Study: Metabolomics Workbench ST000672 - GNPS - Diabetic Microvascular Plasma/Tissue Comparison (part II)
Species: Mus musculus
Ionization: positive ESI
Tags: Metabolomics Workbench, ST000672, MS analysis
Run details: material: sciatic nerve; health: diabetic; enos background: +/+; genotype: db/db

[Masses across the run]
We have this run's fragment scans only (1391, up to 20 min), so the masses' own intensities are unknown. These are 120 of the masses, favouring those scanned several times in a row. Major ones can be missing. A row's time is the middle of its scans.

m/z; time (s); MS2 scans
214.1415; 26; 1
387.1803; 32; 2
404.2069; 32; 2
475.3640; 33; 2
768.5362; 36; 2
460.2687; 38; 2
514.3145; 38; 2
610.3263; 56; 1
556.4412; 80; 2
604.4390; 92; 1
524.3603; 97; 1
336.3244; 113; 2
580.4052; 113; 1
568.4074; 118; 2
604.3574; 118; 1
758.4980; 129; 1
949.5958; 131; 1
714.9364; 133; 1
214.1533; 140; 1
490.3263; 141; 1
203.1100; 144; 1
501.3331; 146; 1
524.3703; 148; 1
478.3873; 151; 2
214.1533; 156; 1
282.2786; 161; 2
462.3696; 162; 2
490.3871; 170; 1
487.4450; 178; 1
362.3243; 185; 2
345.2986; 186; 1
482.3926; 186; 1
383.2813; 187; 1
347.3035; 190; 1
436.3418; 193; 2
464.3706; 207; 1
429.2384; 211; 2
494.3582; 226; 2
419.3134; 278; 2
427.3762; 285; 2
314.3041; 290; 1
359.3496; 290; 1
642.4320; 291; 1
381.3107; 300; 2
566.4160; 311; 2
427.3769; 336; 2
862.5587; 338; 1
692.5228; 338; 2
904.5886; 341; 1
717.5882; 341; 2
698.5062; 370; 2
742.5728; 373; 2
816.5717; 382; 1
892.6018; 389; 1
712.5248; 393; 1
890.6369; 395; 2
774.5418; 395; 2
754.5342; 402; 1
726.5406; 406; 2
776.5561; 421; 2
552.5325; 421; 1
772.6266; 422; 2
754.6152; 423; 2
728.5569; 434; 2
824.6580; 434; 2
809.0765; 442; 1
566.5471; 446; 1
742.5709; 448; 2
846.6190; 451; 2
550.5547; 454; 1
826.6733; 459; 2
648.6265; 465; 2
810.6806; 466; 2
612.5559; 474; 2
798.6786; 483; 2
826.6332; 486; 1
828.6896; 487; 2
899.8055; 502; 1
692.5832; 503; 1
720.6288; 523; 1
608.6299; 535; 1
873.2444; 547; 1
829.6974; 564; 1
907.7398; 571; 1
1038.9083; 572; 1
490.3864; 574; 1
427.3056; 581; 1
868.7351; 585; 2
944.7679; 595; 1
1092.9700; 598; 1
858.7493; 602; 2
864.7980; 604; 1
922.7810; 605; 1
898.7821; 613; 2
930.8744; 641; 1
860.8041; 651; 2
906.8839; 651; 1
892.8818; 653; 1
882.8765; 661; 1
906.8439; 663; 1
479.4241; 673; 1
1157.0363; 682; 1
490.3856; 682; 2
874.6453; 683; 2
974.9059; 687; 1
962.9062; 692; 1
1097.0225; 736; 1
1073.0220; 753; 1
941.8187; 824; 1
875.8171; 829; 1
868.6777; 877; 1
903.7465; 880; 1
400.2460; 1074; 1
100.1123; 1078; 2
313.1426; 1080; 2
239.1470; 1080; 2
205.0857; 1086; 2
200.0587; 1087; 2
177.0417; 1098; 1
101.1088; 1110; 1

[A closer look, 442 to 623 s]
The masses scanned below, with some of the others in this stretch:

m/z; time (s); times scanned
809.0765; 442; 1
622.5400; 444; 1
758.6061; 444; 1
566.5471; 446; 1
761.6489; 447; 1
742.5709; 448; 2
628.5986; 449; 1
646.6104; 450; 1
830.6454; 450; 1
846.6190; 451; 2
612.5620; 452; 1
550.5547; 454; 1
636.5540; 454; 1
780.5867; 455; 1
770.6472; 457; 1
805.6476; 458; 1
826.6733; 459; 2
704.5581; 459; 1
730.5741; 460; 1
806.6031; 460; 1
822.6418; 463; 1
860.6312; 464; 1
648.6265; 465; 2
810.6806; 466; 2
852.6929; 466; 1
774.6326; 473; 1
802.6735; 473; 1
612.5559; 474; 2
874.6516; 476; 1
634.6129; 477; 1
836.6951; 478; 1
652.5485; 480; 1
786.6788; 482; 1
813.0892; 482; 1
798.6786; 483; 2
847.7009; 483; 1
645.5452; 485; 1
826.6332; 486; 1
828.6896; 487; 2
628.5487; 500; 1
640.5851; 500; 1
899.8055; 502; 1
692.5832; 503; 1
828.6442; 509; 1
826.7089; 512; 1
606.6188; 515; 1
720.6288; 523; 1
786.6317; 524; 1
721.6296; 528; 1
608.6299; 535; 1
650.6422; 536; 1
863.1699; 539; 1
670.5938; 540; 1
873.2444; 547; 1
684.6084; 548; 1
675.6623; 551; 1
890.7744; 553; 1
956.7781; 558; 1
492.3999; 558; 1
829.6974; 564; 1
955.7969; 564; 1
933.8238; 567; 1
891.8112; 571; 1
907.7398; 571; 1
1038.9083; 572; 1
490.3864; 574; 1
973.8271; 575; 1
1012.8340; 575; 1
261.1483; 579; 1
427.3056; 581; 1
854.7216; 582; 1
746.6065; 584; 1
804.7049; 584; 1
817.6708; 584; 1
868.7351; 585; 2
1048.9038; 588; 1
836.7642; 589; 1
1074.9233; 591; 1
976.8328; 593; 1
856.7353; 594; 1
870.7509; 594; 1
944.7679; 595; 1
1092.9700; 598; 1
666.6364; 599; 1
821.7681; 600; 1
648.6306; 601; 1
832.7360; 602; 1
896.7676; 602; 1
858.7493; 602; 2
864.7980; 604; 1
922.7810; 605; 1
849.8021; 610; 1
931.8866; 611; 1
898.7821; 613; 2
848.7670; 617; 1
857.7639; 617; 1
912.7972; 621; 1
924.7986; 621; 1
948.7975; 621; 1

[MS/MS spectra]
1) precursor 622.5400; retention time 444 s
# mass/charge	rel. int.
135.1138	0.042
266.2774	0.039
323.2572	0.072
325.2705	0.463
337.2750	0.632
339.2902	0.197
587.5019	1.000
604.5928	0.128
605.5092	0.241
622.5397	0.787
Ion formula probably C38H72NO5+.
Peaks: 323.2572 C20H35O3+; 337.2750 C21H37O3+; 339.2902 C21H39O3+; 587.5019 C38H67O4+; 622.5397 C38H72NO5+ precursor

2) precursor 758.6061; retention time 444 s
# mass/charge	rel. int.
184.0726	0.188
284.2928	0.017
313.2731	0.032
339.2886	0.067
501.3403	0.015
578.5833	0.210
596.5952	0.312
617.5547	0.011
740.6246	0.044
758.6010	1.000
Precursor ion composition C43H85NO7P+; no structure assigned.
Peaks: 184.0726 C5H15NO4P+; 313.2731 C19H37O3+; 339.2886 C21H39O3+; 596.5952 C38H78NO3+; 758.6010 C43H85NO7P+ precursor

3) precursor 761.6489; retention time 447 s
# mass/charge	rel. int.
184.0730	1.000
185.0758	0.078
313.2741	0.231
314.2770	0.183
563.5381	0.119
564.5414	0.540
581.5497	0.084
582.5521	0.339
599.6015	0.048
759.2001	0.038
[M+H]+ of SM 38:0;O2, C43H89N2O6P (rule-based lipid annotation).
Peaks: 184.0730 C5H15NO4P+; 313.2741 C19H37O3+; 563.5381 C37H71O3+

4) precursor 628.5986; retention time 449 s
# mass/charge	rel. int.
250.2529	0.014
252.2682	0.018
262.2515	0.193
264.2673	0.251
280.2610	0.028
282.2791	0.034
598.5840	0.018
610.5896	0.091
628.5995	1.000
The ion is C42H78NO2+. Class: Sphingolipids.
Peaks: 250.2529 C17H32N+; 252.2682 C17H34N+; 262.2515 C18H32N+; 264.2673 C18H34N+; 282.2791 C18H36NO+; 610.5896 C42H76NO+; 628.5995 C42H78NO2+ precursor

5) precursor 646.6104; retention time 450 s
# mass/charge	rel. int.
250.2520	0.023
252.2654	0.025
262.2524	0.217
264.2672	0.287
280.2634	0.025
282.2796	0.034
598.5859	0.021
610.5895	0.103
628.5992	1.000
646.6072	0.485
The ion is C42H80NO3+. Class: Sphingolipids.
Peaks: 262.2524 C18H32N+; 264.2672 C18H34N+; 610.5895 C42H76NO+; 628.5992 C42H78NO2+; 646.6072 C42H80NO3+ precursor

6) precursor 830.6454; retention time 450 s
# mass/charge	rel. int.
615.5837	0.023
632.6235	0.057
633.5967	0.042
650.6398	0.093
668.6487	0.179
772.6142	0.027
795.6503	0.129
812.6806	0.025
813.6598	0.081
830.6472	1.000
Lipid HexCer 42:3;O2 (C48H89NO8, [M+Na]+); chains and positions are not fixed. This ion alone may not settle the call.
Peaks: 650.6398 C46H82O+•; 830.6472 C48H89NNaO8+ precursor

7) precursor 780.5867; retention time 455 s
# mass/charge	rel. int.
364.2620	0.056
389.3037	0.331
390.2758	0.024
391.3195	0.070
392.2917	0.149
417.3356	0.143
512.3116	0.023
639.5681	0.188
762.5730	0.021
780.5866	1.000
C45H83NO7P+; most likely C45H82NO7P as [M+H]+. No structure assigned. Class: Glycerophospholipids.
Peaks: 389.3037 C25H41O3+; 390.2758 C20H41NO4P+; 391.3195 C25H43O3+; 392.2917 C20H43NO4P+; 417.3356 C27H45O3+; 512.3116 C27H47NO6P+; 639.5681 C43H75O3+; 780.5866 C45H83NO7P+ precursor

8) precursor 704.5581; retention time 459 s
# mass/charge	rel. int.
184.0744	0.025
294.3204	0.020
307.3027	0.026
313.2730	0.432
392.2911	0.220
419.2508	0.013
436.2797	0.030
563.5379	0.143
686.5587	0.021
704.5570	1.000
The ion is C39H79NO7P+. Class: Glycerophospholipids.
Peaks: 184.0744 C5H15NO4P+; 313.2730 C19H37O3+; 392.2911 C20H43NO4P+; 436.2797 C21H43NO6P+; 563.5379 C37H71O3+; 704.5570 C39H79NO7P+ precursor

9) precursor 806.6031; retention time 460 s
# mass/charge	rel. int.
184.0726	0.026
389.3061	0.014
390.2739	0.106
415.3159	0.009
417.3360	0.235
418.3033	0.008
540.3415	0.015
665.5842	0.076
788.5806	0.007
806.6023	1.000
The ion is C47H85NO7P+. Class: Glycerophospholipids.
Peaks: 184.0726 C5H15NO4P+; 389.3061 C25H41O3+; 417.3360 C27H45O3+; 806.6023 C47H85NO7P+ precursor

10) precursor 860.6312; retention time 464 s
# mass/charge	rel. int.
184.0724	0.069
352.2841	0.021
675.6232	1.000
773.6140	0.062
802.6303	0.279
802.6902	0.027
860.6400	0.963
PS 41:1, C47H90NO10P, [M+H]+; phosphatidylserine by its class-specific fragments.
Peaks: 802.6303 C45H89NO8P+; 860.6400 C47H91NO10P+ precursor

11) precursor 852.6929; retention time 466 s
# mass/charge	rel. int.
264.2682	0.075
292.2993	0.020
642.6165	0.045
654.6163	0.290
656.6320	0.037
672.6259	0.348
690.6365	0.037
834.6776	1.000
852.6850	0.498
C50H94NO9+; most likely C50H93NO9 as [M+H]+. No structure assigned. Class: Sphingolipids.
Peaks: 264.2682 C18H34N+; 642.6165 C43H80NO2+; 834.6776 C50H92NO8+; 852.6850 C50H94NO9+ precursor

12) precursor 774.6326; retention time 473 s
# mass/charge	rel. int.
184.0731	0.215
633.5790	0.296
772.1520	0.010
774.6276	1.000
Level 3: PC O-36:1 | C44H88NO7P | [M+H]+. Sum composition; the individual chains are not resolved.
Peaks: 184.0731 C5H15NO4P+; 633.5790 C41H77O4+

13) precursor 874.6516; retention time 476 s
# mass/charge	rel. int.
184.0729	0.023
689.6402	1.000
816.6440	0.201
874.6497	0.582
C48H93NO10P+; most likely C48H92NO10P as [M+H]+. No structure assigned. Class: Glycerophospholipids.
Peaks: 816.6440 C46H91NO8P+; 874.6497 C48H93NO10P+ precursor

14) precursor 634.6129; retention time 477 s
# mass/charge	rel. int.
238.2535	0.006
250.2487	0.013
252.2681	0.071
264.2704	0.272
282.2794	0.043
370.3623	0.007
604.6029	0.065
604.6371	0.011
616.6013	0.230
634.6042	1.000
Cer 18:1;O2/23:1, C41H79NO3, [M+H]+; ceramide by its class-specific fragments.
Peaks: 252.2681 C17H34N+; 264.2704 C18H34N+; 282.2794 C18H36NO+; 604.6029 C40H78NO2+; 616.6013 C41H78NO2+

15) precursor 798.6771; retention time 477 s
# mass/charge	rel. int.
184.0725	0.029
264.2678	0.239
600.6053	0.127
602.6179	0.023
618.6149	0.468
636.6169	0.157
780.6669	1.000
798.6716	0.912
C47H92NO8+ fits the precursor's mass; [M+H]+ of C47H91NO8. Structure not assigned.
Peaks: 264.2678 C18H34N+; 600.6053 C41H78NO+; 618.6149 C41H80NO2+; 636.6169 C45H80O+•; 780.6669 C47H90NO7+

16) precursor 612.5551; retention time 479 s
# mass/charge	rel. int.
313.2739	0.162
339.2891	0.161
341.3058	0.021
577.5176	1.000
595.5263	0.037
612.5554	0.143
C37H74NO5+; most likely C37H70O5 as [M+NH4]+. No structure assigned. Class: Glycerolipids.
Peaks: 313.2739 C19H37O3+; 339.2891 C21H39O3+; 577.5176 C37H69O4+; 612.5554 C37H74NO5+ precursor

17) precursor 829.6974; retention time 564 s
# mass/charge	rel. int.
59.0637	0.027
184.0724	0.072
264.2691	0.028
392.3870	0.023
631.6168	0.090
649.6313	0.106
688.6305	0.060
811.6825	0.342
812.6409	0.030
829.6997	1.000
Ion formula probably C51H93N2O6+. This ion alone may not settle the call.

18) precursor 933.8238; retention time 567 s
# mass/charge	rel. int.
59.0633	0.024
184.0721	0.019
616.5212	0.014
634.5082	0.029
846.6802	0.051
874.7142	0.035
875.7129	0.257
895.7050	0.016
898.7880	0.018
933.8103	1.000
Ion formula probably C57H109N2O7+. This ion alone may not settle the call.

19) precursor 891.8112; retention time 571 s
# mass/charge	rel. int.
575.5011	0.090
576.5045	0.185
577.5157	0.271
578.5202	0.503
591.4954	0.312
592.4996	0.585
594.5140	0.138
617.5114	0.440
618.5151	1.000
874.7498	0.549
Ion formula probably C55H107N2O6+. This ion alone may not settle the call.

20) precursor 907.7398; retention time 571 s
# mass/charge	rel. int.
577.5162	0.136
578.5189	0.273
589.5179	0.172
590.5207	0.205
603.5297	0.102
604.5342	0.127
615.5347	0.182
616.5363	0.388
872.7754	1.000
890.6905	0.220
Ion formula probably C57H99N2O6+. This ion alone may not settle the call.
Peaks: 578.5189 C39H66N2O+•; 603.5297 C34H71N2O6+

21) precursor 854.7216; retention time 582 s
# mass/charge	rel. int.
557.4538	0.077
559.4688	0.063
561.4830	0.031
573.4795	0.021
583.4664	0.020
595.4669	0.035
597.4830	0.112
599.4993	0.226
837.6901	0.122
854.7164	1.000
Precursor ion composition C54H96NO6+; no structure assigned.
Peaks: 557.4538 C36H61O4+; 559.4688 C36H63O4+; 854.7164 C54H96NO6+ precursor

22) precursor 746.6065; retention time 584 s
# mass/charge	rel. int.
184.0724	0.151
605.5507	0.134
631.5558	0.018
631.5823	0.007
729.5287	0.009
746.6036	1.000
ether phosphatidylcholine; PC O-34:1; C42H84NO7P; [M+H]+.
Peaks: 184.0724 C5H15NO4P+; 605.5507 C39H73O4+; 746.6036 C42H85NO7P+ precursor

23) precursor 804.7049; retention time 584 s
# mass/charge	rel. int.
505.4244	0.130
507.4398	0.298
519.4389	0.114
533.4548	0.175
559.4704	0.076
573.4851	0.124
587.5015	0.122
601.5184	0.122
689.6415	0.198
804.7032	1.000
The ion is C50H94NO6+. Class: Glycerolipids.
Peaks: 505.4244 C32H57O4+; 507.4398 C32H59O4+; 519.4389 C33H59O4+; 533.4548 C34H61O4+; 559.4704 C36H63O4+; 573.4851 C37H65O4+; 587.5015 C38H67O4+; 601.5184 C39H69O4+; 689.6415 C45H85O4+; 804.7032 C50H94NO6+ precursor

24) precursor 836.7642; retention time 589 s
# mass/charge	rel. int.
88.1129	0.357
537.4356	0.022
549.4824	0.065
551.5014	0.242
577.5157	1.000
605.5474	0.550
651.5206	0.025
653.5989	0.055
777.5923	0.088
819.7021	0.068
The ion is C52H102NO6+. Class: Glycerolipids.
Peaks: 551.5014 C35H67O4+; 577.5157 C37H69O4+; 605.5474 C39H73O4+

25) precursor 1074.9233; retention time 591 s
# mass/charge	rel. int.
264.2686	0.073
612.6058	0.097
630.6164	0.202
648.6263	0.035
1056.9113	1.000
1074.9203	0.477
C66H124NO9+; most likely C66H123NO9 as [M+H]+. No structure assigned. Class: Sphingolipids.
Peaks: 264.2686 C18H34N+; 630.6164 C42H80NO2+; 1056.9113 C66H122NO8+; 1074.9203 C66H124NO9+ precursor
Candidates for C66H123NO9 [M+H]+, with the chance of each: CCCCCCC=CCCCCCCCCCC(=O)OC1C(OCC(NC(=O)CCCCCCCCCCCCCC=CCCCCCCCC)C(O)C=CCCCCCCCCCCCCC)OC(CO)C(O)C1O (in silico) (0.17); none of these (0.83)

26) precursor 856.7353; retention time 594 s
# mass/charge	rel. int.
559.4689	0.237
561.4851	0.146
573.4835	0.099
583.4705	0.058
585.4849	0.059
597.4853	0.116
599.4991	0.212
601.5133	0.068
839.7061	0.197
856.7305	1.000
Level 4: C54H98NO6+.
Peaks: 559.4689 C36H63O4+; 561.4851 C36H65O4+; 583.4705 C38H63O4+; 585.4849 C38H65O4+; 597.4853 C39H65O4+; 856.7305 C54H98NO6+ precursor

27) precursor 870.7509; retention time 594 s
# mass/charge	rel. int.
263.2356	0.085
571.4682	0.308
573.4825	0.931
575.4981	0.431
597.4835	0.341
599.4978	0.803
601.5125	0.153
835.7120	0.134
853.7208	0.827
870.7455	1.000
Level 4: C55H100NO6+.
Peaks: 263.2356 C18H31O+; 870.7455 C55H100NO6+ precursor

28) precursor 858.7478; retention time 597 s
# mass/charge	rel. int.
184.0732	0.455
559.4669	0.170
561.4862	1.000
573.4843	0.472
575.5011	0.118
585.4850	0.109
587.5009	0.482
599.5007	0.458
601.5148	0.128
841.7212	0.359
The ion is best explained as C54H100NO6+.
Peaks: 561.4862 C36H65O4+; 573.4843 C37H65O4+; 575.5011 C37H67O4+; 585.4850 C38H65O4+; 587.5009 C38H67O4+; 599.5007 C39H67O4+

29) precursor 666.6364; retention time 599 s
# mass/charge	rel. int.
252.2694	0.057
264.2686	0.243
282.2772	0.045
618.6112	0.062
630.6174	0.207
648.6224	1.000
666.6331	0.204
Ion formula probably C42H84NO4+. This ion alone may not settle the call.

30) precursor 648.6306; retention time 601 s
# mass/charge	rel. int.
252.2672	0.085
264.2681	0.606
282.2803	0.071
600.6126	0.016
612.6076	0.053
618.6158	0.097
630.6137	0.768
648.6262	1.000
The ion is C42H82NO3+. Class: Sphingolipids.
Peaks: 252.2672 C17H34N+; 264.2681 C18H34N+; 282.2803 C18H36NO+; 612.6076 C42H78NO+; 618.6158 C41H80NO2+; 648.6262 C42H82NO3+ precursor

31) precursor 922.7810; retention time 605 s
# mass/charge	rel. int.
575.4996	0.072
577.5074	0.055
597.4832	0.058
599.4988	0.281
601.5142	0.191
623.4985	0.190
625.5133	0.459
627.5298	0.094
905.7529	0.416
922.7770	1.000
Precursor ion composition C59H104NO6+; no structure assigned.
Peaks: 577.5074 C36H67NO4+•; 922.7770 C59H104NO6+ precursor

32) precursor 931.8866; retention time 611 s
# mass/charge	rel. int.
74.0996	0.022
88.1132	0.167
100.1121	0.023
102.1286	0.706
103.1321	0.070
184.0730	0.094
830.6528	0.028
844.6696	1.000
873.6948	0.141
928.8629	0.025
Low-mass fragments fit 102.1286 C6H16N+, 88.1132 C5H14N+. Formula: undetermined. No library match.

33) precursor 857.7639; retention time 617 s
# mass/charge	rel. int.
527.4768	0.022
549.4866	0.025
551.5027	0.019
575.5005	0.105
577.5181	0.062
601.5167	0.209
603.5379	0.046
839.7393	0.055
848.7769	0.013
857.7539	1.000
Ion formula probably C55H101O6+.
Peaks: 549.4866 C35H65O4+; 551.5027 C35H67O4+; 575.5005 C37H67O4+; 577.5181 C37H69O4+; 601.5167 C39H69O4+; 603.5379 C39H71O4+; 857.7539 C55H101O6+ precursor

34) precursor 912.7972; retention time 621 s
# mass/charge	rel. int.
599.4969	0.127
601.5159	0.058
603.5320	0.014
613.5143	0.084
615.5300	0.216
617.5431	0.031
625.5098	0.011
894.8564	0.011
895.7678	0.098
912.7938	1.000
Precursor ion composition C58H106NO6+; no structure assigned.
Peaks: 601.5159 C39H69O4+; 603.5320 C39H71O4+; 912.7938 C58H106NO6+ precursor

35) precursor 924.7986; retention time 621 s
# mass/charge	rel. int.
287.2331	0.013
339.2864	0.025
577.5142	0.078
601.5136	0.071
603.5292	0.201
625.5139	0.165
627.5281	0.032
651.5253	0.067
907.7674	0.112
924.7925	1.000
Formula only (level 4): ion C59H106NO6+; adduct uncertain.
Peaks: 651.5253 C42H69NO4+•; 924.7925 C59H106NO6+ precursor

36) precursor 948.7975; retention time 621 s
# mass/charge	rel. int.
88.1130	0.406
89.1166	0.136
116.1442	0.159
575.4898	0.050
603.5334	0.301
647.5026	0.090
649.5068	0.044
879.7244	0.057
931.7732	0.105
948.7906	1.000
The ion is C61H106NO6+. Class: Glycerolipids.
Peaks: 575.4898 C36H65NO4+•; 603.5334 C39H71O4+; 647.5026 C43H67O4+; 649.5068 C42H67NO4+•; 931.7732 C61H103O6+

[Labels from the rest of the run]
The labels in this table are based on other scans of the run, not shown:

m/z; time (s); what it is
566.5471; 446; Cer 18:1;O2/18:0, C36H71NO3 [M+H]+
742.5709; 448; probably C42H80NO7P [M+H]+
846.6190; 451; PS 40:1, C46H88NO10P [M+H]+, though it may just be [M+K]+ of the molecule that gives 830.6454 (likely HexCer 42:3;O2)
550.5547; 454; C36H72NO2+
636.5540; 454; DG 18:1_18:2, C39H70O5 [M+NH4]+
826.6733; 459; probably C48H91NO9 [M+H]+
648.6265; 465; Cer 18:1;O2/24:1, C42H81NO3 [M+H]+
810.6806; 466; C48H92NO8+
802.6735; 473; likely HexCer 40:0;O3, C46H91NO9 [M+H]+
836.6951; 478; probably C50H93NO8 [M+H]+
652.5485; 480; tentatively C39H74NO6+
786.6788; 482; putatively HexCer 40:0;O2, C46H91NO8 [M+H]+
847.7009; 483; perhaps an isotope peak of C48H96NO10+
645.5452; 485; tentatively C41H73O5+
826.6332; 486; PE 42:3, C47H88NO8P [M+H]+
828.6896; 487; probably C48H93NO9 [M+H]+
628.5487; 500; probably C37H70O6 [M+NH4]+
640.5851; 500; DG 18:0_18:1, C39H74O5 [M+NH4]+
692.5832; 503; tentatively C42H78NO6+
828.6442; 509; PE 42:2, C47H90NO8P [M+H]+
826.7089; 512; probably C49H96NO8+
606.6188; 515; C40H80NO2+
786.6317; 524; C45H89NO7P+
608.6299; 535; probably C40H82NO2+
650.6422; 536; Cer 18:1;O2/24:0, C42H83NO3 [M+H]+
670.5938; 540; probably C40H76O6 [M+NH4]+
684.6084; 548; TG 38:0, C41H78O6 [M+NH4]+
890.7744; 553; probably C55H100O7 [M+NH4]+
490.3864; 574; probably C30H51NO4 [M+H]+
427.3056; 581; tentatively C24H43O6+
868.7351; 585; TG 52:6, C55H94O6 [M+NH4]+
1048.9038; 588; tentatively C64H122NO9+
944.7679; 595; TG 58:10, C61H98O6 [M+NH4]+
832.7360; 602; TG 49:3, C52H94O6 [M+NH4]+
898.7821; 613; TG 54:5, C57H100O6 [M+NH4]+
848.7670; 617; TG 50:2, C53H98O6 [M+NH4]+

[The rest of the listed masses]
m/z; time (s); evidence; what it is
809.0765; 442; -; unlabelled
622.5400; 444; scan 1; tentatively C38H72NO5+
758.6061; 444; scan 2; C43H85NO7P+
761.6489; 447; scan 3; SM 38:0;O2, C43H89N2O6P [M+H]+
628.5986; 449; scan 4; C42H78NO2+
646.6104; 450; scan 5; C42H80NO3+
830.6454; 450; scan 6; likely HexCer 42:3;O2, C48H89NO8 [M+Na]+
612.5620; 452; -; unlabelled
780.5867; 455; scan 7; probably C45H82NO7P [M+H]+
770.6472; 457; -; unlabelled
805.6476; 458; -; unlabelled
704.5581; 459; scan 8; C39H79NO7P+
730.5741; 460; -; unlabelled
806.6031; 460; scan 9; C47H85NO7P+
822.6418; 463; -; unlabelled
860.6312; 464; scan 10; PS 41:1, C47H90NO10P [M+H]+
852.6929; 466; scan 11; probably C50H93NO9 [M+H]+
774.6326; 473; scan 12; PC O-36:1, C44H88NO7P [M+H]+
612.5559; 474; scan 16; probably C37H70O5 [M+NH4]+
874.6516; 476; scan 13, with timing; probably C48H92NO10P [M+H]+, though it may just be [M+K]+ of the molecule that gives 836.6951 (C50H93NO8)
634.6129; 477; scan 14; Cer 18:1;O2/23:1, C41H79NO3 [M+H]+
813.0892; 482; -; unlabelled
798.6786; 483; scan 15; probably C47H91NO8 [M+H]+
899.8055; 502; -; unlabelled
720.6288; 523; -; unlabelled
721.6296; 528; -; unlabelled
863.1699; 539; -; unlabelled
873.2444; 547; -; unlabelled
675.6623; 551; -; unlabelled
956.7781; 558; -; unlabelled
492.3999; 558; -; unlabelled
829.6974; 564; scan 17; tentatively C51H93N2O6+
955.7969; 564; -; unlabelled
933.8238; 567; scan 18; tentatively C57H109N2O7+
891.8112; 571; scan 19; tentatively C55H107N2O6+
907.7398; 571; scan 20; tentatively C57H99N2O6+
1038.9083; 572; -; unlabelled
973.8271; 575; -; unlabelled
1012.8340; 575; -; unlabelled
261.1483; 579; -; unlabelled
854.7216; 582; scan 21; C54H96NO6+
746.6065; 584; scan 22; PC O-34:1, C42H84NO7P [M+H]+
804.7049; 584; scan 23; C50H94NO6+
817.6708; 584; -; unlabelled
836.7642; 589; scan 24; C52H102NO6+
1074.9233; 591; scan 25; probably C66H123NO9 [M+H]+
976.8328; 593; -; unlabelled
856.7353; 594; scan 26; C54H98NO6+
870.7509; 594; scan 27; C55H100NO6+
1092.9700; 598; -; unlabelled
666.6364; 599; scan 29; tentatively C42H84NO4+
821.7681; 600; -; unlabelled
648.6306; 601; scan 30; C42H82NO3+
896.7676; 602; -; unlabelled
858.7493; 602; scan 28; C54H100NO6+
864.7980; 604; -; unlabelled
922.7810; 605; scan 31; C59H104NO6+
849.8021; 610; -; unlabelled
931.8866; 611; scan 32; unlabelled
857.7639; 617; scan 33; tentatively C55H101O6+
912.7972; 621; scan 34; C58H106NO6+
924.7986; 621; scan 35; C59H106NO6+
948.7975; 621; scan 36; C61H106NO6+